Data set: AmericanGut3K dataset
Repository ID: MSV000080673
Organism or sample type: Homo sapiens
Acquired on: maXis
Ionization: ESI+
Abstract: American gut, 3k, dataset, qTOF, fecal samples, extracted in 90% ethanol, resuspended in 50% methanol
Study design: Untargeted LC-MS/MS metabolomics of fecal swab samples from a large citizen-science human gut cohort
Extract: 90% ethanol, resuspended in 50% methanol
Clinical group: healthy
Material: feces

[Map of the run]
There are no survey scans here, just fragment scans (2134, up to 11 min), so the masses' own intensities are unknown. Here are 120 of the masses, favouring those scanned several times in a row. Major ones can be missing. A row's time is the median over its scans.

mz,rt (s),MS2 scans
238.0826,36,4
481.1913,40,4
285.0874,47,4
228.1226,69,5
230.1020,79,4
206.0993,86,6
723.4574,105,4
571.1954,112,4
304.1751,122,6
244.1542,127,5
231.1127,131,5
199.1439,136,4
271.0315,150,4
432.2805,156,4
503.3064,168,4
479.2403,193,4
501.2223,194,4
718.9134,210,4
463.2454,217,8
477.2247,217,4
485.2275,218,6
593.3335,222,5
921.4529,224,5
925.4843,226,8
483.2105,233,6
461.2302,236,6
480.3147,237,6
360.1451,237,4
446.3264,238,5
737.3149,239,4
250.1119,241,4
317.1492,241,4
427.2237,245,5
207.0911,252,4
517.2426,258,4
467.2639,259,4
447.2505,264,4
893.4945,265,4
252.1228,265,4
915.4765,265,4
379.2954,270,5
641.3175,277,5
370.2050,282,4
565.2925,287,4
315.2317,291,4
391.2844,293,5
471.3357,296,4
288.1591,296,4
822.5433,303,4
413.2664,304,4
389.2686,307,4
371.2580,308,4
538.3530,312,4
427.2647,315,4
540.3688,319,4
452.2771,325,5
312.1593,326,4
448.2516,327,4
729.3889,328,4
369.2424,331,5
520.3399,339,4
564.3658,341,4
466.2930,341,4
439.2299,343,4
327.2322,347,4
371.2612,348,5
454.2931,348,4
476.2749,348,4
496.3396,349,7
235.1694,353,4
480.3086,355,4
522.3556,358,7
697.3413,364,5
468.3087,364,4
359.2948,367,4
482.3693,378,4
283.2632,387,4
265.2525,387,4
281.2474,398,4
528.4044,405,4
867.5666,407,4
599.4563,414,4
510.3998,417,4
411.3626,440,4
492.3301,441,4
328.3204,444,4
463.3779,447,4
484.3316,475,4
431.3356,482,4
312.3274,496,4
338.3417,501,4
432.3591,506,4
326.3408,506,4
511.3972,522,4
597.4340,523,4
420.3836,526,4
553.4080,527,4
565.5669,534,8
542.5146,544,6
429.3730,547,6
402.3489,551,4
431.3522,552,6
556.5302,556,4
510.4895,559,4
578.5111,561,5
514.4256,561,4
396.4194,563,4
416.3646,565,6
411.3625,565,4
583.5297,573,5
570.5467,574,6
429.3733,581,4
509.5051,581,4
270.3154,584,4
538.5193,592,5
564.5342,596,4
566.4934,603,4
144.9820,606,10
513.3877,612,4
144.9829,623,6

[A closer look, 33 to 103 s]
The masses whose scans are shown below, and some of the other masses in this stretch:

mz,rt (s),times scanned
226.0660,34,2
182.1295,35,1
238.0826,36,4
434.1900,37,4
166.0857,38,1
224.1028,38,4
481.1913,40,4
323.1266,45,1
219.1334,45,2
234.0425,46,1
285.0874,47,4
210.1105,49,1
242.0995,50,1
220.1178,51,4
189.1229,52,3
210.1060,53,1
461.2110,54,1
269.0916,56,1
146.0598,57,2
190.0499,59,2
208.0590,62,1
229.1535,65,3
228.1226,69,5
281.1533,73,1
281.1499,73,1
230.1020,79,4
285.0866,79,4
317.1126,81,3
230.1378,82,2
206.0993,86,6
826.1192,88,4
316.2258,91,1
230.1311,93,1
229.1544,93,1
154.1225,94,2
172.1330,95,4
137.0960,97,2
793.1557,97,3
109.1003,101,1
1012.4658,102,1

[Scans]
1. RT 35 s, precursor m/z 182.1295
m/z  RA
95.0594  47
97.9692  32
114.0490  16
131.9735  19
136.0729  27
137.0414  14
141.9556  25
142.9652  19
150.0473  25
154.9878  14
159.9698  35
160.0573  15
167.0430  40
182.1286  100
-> Best ion formula, uncertain: C9H16N3O+. A better scan would help confirm this.

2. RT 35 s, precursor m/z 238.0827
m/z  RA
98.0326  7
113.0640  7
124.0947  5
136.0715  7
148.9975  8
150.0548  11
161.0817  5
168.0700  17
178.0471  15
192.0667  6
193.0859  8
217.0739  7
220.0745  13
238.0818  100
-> Low-mass fragments fit 161.0817 C8H9N4+. No confident formula. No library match.

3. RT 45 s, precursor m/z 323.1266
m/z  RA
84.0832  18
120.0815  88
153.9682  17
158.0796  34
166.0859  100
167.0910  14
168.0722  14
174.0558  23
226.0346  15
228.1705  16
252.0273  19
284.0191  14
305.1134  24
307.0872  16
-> No confident formula. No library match.

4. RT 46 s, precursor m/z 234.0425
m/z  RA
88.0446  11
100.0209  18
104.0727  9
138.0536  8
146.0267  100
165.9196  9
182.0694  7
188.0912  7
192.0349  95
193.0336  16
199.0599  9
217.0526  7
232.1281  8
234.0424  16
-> Best ion formula, uncertain: C8H12NO5S+.

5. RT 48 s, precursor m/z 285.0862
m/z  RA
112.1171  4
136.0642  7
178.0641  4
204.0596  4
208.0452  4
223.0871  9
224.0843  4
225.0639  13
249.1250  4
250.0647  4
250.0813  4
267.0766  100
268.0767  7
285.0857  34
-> C15H13N2O4+; most likely C15H12N2O4 as [M+H]+. No structure assigned. A better scan would help confirm this.
Fragment ions:
285.0857: C15H13N2O4+ precursor
267.0766: C15H11N2O3+ loss of H2O
223.0871: C14H11N2O+ loss of CH2O3

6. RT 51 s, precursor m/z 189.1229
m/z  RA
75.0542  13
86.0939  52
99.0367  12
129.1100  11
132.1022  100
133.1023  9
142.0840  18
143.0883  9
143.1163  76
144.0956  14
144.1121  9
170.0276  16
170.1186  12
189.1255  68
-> Losses from the precursor: CH2O2 to 143.1163. Low-mass fragments fit 144.1121 C6H14N3O+, 132.1022 C6H14NO2+. No confident formula. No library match.

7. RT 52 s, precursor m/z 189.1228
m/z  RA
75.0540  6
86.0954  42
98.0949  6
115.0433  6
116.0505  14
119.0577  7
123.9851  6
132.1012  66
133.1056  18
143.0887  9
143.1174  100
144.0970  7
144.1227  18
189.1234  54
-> Likely Gly-Leu, CC(C)CC(NC(=O)CN)C(=O)O or a close isomer (C8H16N2O3, [M+H]+). A better scan would help confirm this.
Fragment ions:
189.1234: C8H17N2O3+ precursor
143.1174: C7H15N2O+ loss of CH2O2
132.1012: C6H14NO2+ loss of C2H3NO
86.0954: C5H12N+ loss of C3H5NO3

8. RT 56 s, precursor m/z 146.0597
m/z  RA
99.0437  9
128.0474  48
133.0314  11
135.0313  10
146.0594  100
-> Composition C9H8NO+; not identified further.

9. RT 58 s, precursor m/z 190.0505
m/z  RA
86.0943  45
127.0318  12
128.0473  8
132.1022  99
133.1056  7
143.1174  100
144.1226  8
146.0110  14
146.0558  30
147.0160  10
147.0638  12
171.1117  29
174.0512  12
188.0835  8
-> Best ion formula, uncertain: C10H8NO3+. Some main peaks are unassigned, so the spectrum may be mixed.

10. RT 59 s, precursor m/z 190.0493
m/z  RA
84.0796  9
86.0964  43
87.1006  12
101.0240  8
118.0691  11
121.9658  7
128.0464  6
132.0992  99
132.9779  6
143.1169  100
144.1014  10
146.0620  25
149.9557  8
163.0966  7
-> Best ion formula, uncertain: C10H8NO3+. A better scan would help confirm this. Some main peaks are unassigned, so the spectrum may be mixed.

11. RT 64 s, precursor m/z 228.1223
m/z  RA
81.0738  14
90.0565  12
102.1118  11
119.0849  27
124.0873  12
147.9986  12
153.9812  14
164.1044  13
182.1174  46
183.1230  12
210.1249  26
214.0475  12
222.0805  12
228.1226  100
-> Best ion formula, uncertain: C11H18NO4+.

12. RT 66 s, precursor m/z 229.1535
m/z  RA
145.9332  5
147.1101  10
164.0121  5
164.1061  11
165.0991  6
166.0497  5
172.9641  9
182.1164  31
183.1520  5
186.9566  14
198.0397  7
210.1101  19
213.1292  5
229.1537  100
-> Best ion formula, uncertain: C11H21N2O3+. A better scan would help confirm this.

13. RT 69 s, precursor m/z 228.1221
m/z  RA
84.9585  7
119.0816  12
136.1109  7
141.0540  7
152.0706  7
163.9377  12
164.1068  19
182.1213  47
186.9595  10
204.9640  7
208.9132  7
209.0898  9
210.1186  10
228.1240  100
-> Best ion formula, uncertain: C11H18NO4+.

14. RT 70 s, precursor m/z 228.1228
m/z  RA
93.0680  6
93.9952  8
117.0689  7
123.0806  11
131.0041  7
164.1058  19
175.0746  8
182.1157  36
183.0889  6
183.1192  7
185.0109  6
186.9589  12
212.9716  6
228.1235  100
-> Best ion formula, uncertain: C11H18NO4+.

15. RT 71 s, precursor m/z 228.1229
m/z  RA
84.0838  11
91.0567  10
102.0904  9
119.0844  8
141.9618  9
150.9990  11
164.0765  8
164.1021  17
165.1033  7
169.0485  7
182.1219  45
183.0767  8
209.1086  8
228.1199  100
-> Losses from the precursor: C3H9N to 169.0485. No confident formula. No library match.

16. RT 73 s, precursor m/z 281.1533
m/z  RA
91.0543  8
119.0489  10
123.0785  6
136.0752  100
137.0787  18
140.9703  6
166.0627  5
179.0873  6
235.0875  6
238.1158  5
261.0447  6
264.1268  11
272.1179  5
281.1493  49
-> Losses from the precursor: NH3 to 264.1268. Ranked ion formulas (unconfirmed): C11H25N2O4S+, score 0.52. If right, neutral C11H24N2O4S, [M+H]+. Assuming C11H25N2O4S+: assigned ions: 264.1268 C11H22NO4S+, 136.0752 C8H10NO+, 119.0489 C8H7O+, 91.0543 C7H7+. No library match.

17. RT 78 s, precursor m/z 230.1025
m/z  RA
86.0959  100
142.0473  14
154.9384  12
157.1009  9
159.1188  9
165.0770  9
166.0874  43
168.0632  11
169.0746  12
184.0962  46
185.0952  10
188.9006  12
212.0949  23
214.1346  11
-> Composition C10H16NO5+; not identified further.

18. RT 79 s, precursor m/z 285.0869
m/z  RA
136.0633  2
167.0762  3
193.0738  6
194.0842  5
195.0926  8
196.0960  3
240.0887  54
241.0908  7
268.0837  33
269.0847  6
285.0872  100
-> Best ion formula, uncertain: C15H13N2O4+.
Fragment ions:
285.0872: C15H13N2O4+ precursor
268.0837: C15H12N2O3+•
240.0887: C14H12N2O2+•

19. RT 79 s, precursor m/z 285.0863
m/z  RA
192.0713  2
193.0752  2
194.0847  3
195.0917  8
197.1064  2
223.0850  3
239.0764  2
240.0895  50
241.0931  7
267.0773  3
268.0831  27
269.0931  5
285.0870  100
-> Best ion formula, uncertain: C15H13N2O4+.
Fragment ions:
285.0870: C15H13N2O4+ precursor
268.0831: C15H12N2O3+•
240.0895: C14H12N2O2+•
223.0850: C14H11N2O+ loss of CH2O3
195.0917: C13H11N2+ loss of C2H2O4
193.0752: C13H9N2+ loss of C2H4O4

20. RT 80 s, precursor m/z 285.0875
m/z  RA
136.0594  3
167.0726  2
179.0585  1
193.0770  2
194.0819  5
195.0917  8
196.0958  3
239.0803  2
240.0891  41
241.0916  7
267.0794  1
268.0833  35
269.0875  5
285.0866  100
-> Best ion formula, uncertain: C15H13N2O4+.
Fragment ions:
285.0866: C15H13N2O4+ precursor
268.0833: C15H12N2O3+•
240.0891: C14H12N2O2+•
239.0803: C14H11N2O2+ loss of CH2O2
195.0917: C13H11N2+ loss of C2H2O4

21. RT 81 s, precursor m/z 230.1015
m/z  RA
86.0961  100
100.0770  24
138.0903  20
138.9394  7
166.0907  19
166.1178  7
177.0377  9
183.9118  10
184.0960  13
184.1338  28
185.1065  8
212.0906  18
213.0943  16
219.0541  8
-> Best ion formula, uncertain: C10H16NO5+.
Fragment ions:
212.0906: C10H14NO4+ loss of H2O
184.0960: C9H14NO3+ loss of CH2O2
138.0903: C8H12NO+ loss of C2H4O4
86.0961: C5H12N+ loss of C5H4O5

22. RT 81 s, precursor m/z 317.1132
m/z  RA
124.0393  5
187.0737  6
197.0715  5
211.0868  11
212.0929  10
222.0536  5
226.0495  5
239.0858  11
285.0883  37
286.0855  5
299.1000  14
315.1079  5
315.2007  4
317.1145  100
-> Losses from the precursor: C3H9NO2 to 226.0495. Low-mass fragments fit 124.0393 C6H6NO2+. No confident formula. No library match.

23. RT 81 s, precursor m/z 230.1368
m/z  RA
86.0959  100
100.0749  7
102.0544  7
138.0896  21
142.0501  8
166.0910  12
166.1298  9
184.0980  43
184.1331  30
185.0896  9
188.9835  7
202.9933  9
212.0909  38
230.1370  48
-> Low-mass fragments fit 102.0544 C4H8NO2+, 86.0959 C5H12N+. Commonly read as 86.0959 (leucine or isoleucine immonium), though other structures fit. No confident formula. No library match.

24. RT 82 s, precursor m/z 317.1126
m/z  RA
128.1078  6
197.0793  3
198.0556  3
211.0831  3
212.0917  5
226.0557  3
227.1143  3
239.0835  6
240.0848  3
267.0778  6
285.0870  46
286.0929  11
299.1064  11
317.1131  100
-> Best ion formula, uncertain: C16H17N2O5+.
Fragment ions:
317.1131: C16H17N2O5+ precursor
285.0870: C15H13N2O4+ loss of CH4O
212.0917: C10H14NO4+ loss of C6H3NO
Possible structures for C16H16N2O5 [M+H]+ (probability):
Streptoarylpyrazole A, COC(=O)C=Cc1ccc(-n2cc[n+]([O-])c(C)c2=O)c(OC)c1 0.15
none of these 0.85

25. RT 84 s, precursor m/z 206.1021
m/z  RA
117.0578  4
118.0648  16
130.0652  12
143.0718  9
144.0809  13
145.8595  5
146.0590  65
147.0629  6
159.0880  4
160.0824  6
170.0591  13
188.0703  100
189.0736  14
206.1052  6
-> No confident formula. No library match.

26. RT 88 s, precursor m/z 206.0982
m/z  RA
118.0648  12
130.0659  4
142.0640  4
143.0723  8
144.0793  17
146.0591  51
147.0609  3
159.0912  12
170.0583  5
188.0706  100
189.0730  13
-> Low-mass fragments fit 118.0648 C8H8N+. No confident formula. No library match.

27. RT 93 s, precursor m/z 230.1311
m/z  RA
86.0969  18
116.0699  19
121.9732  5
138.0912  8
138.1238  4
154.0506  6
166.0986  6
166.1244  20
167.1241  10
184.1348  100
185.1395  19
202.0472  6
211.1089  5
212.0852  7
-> Low-mass fragments fit 138.0912 C8H12NO+, 86.0969 C5H12N+. Commonly read as 86.0969 (leucine or isoleucine immonium), though other structures fit. No confident formula. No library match.

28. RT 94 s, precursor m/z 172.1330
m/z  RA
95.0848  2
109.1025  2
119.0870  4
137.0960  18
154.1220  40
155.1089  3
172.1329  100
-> Neutral formula C9H17NO2 ([M+H]+); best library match gabapentin, SMILES NCC1(CC(=O)O)CCCCC1. A positional isomer or stereoisomer could give the same spectrum.
Fragment ions:
172.1329: C9H18NO2+ precursor
154.1220: C9H16NO+ loss of H2O
137.0960: C9H13O+ loss of H2O + NH3
95.0848: C7H11+ loss of C2H7NO2

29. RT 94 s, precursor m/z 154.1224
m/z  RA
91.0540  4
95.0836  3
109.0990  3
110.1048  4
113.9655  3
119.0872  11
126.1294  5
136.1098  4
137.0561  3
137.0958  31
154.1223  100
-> Comes out with scan 28, and the two masses fit one molecule, C9H17NO2, as [M+H]+ there and [M+H-H2O]+ here. Likely gabapentin, NCC1(CC(=O)O)CCCCC1 (C9H17NO2, [M+H-H2O]+). A better scan would help confirm this.
Fragment ions:
154.1223: C9H16NO+ precursor
137.0958: C9H13O+ loss of NH3
91.0540: C7H7+
Possible structures for C9H17NO2 [M+H-H2O]+ (probability):
gabapentin, NCC1(CC(=O)O)CCCCC1 0.81
none of these 0.19

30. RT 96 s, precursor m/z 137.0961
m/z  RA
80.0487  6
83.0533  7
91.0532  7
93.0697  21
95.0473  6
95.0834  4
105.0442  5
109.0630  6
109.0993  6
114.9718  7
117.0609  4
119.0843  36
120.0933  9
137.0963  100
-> Composition C9H13O+; not identified further. A better scan would help confirm this.
Fragment ions:
137.0963: C9H13O+ precursor
120.0933: C9H12+•
119.0843: C9H11+ loss of H2O
93.0697: C7H9+ loss of C2H4O
91.0532: C7H7+ loss of C2H6O

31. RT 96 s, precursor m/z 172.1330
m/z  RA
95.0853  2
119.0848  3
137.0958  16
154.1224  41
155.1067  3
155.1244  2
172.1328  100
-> gabapentin, C9H17NO2, [M+H]+, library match (level 2). SMILES C1CCCC(CN)(CC(=O)O)C1 Isomers are not excluded.
Fragment ions:
172.1328: C9H18NO2+ precursor
155.1067: C9H15O2+ loss of NH3
154.1224: C9H16NO+ loss of H2O
137.0958: C9H13O+ loss of H2O + NH3
119.0848: C9H11+ loss of 2 H2O + NH3
95.0853: C7H11+ loss of C2H7NO2

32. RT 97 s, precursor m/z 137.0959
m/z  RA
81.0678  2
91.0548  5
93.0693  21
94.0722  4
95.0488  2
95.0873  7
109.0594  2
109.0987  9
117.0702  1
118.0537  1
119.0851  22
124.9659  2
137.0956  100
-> Composition C9H13O+; not identified further. Possibly formed in the source.
Fragment ions:
137.0956: C9H13O+ precursor
119.0851: C9H11+ loss of H2O
95.0488: C6H7O+ loss of C3H6
93.0693: C7H9+ loss of C2H4O
91.0548: C7H7+ loss of C2H6O

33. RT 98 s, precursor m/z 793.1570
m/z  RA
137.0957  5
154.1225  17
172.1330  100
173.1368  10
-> Low-mass fragments fit 172.1330 C9H18NO2+, 154.1225 C9H16NO+, 137.0957 C9H13O+. No confident formula. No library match.

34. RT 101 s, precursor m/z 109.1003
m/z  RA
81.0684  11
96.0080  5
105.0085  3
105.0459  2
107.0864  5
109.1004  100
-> Losses from the precursor: C2H4 to 81.0684. No confident formula. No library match.

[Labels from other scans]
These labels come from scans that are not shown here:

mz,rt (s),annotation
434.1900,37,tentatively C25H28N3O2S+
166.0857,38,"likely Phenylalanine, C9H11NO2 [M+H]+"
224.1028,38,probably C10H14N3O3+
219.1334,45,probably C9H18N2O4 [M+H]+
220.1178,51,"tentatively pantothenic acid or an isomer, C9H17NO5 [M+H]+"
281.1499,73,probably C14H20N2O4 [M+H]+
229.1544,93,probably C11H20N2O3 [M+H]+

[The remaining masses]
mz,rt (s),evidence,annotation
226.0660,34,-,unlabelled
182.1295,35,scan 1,tentatively C9H16N3O+
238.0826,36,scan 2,unlabelled
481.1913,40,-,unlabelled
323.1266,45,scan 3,unlabelled
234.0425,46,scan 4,tentatively C8H12NO5S+
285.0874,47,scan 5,probably C15H12N2O4 [M+H]+
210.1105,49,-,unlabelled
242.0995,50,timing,probably [M+Na]+ of the molecule that gives 220.1178 (tentatively pantothenic acid or an isomer)
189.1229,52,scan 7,"likely Gly-Leu or an isomer, C8H16N2O3 [M+H]+"
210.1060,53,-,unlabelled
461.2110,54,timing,probably [2M+Na]+ of the molecule that gives 220.1178 (tentatively pantothenic acid or an isomer)
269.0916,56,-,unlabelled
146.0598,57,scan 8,probably C9H8NO+
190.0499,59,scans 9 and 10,tentatively C10H8NO3+ (the spectrum may be mixed)
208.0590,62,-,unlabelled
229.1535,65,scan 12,tentatively C11H21N2O3+
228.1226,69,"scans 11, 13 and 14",tentatively C11H18NO4+
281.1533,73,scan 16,unlabelled
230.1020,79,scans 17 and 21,probably C10H16NO5+
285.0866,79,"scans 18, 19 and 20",tentatively C15H13N2O4+
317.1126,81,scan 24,tentatively C16H17N2O5+
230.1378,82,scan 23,unlabelled
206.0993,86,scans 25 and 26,unlabelled
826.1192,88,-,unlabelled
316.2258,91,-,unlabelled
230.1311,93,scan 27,unlabelled
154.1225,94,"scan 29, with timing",probably [M+H-H2O]+ of the molecule that gives 172.1330 (putatively gabapentin)
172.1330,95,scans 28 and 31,"putatively gabapentin, C9H17NO2 [M+H]+"
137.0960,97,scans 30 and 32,probably C9H13O+
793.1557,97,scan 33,unlabelled
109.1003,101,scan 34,unlabelled
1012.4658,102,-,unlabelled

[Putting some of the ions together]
- At 51 s, 3 masses probably come from one molecule, tentatively pantothenic acid or an isomer (C9H17NO5): 220.1178 [M+H]+, 242.0995 [M+Na]+ and 461.2110 [2M+Na]+.
- At 95 s, 2 masses probably come from one molecule, putatively gabapentin (C9H17NO2): 172.1330 [M+H]+ and 154.1225 [M+H-H2O]+.